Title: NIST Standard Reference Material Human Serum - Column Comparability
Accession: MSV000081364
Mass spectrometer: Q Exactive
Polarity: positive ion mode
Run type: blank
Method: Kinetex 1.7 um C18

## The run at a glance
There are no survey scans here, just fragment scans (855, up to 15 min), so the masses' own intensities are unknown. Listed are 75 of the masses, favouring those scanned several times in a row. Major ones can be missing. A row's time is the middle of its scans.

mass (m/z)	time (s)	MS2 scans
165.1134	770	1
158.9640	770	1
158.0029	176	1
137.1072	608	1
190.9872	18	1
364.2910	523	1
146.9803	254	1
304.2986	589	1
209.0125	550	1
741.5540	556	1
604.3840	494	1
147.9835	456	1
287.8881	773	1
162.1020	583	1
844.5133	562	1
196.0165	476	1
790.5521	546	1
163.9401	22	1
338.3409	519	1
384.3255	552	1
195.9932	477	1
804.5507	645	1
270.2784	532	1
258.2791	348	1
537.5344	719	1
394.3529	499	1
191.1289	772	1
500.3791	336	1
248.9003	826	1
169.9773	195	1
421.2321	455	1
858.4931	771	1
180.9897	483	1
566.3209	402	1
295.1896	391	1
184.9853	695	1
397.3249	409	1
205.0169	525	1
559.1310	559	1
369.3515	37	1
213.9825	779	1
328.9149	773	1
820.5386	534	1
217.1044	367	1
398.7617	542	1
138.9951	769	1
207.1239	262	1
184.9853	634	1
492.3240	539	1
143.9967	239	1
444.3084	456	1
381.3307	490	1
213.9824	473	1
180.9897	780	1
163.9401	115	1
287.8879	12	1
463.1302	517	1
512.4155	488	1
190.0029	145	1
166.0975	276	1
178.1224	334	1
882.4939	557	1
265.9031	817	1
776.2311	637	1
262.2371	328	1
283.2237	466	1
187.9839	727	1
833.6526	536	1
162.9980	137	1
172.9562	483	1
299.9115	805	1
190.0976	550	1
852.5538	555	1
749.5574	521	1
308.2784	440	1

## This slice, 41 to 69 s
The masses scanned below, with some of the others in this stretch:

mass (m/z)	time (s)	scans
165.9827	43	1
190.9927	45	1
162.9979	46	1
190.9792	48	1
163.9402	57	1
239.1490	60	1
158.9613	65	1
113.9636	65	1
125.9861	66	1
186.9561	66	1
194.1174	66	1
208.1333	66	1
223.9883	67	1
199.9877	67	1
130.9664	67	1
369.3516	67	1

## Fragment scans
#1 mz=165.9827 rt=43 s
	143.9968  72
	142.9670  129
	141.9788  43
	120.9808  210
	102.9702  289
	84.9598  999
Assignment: Reads as inorganic or metal-containing ion. Confidence 0.80.

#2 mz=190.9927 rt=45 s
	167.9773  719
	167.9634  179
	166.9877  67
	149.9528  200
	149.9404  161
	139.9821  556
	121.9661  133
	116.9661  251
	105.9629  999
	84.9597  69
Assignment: Reads as inorganic or metal-containing ion. Confidence 0.80.

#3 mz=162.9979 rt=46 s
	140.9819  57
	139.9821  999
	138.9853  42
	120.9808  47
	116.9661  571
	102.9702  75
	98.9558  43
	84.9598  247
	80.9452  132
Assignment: Reads as inorganic or metal-containing ion. Confidence 0.80.

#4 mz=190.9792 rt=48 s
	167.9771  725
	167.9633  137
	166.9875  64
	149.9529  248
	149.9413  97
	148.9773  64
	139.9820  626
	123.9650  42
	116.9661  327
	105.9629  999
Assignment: Reads as inorganic or metal-containing ion. Confidence 0.80.

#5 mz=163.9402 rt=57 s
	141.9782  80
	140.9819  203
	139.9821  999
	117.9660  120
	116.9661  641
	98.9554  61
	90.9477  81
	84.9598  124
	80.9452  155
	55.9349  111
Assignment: Reads as inorganic or metal-containing ion. Confidence 0.80.

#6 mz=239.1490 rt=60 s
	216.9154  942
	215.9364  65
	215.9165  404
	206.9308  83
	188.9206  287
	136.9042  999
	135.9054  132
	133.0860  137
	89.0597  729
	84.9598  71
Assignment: The ion is C10H23O6+. Much of the strong signal is not assigned to this ion.

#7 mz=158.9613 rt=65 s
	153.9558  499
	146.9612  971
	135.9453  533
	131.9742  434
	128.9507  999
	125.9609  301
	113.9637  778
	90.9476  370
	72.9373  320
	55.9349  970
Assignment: Reads as salt cluster ion. Confidence 0.80.

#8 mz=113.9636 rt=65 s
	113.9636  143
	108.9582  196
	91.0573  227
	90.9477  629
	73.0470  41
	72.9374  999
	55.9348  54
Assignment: Probably not a sample metabolite as such: iron adduct ion, FeC2H4NO+. Confidence 0.97.

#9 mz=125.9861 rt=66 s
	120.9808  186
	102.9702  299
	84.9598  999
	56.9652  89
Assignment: Probably not a sample metabolite as such: calcium adduct ion, CaC3H4NO2+. Confidence 0.65.

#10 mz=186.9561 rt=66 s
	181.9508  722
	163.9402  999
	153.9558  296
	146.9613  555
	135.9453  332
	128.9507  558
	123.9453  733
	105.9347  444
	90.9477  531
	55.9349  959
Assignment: Reads as inorganic or metal-containing ion. Confidence 0.80.

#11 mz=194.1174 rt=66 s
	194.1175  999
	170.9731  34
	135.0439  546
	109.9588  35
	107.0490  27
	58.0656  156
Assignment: Ion C11H16NO2+, likely [M]+ of C11H16NO2; structure open. Confidence 0.87.
Fragment ions:
  58.0656 = C3H8N+
  107.0490 = C7H7O+ loss of C4H9NO
  135.0439 = C8H7O2+ loss of C3H9N
  194.1175 = C11H16NO2+ precursor
Possible structures for C11H16NO2 [M]+ (probability):
  (4-carboxyphenyl)methyl-trimethylazanium, C[N+](C)(C)Cc1ccc(C(=O)O)cc1 55%
  (3-carboxyphenyl)methyl-trimethylazanium, C[N+](C)(C)Cc1cccc(C(=O)O)c1 6%
  other 39%

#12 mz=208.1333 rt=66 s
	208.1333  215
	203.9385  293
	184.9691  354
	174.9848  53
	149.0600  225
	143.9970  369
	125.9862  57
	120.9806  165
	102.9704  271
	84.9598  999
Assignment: Ion formula probably C12H18NO2+. Much of the strong signal is not assigned to this ion.

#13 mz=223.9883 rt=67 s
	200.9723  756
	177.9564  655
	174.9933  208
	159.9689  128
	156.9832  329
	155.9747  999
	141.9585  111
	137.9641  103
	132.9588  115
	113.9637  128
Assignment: Reads as inorganic or metal-containing ion. Confidence 0.80.

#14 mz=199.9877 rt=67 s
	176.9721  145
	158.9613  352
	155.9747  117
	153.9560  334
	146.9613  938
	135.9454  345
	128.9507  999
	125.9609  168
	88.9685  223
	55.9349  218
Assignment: Reads as inorganic or metal-containing ion. Confidence 0.80.

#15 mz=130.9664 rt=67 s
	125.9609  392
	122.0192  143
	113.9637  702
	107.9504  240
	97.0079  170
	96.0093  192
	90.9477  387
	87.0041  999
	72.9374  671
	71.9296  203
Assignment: Probably not a sample metabolite as such: iron adduct ion, FeC2H5NO2+. Confidence 0.97.

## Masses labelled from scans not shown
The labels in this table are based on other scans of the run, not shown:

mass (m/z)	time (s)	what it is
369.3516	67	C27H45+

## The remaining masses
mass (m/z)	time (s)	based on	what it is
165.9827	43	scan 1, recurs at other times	probably an inorganic or metal-containing ion (perhaps background, or a peak's tail)
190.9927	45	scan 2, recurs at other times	probably an inorganic or metal-containing ion (perhaps background, or a peak's tail)
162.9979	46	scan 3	probably an inorganic or metal-containing ion
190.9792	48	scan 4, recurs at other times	probably an inorganic or metal-containing ion (perhaps background, or a peak's tail)
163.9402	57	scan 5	probably an inorganic or metal-containing ion
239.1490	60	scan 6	probably C10H23O6+ (the spectrum may be mixed)
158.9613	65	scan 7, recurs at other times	probably a salt cluster ion (perhaps background, or a peak's tail)
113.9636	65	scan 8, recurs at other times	probably an iron adduct ion (perhaps background, or a peak's tail)
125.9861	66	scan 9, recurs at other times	probably a calcium adduct ion (perhaps background, or a peak's tail)
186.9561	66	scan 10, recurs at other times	probably an inorganic or metal-containing ion (perhaps background, or a peak's tail)
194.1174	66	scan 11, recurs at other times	probably C11H16NO2 [M]+ (perhaps background, or a peak's tail)
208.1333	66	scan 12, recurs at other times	tentatively C12H18NO2+ (the spectrum may be mixed) (perhaps background, or a peak's tail)
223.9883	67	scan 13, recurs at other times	probably an inorganic or metal-containing ion (perhaps background, or a peak's tail)
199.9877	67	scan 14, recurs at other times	probably an inorganic or metal-containing ion (perhaps background, or a peak's tail)
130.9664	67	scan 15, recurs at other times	probably an iron adduct ion (perhaps background, or a peak's tail)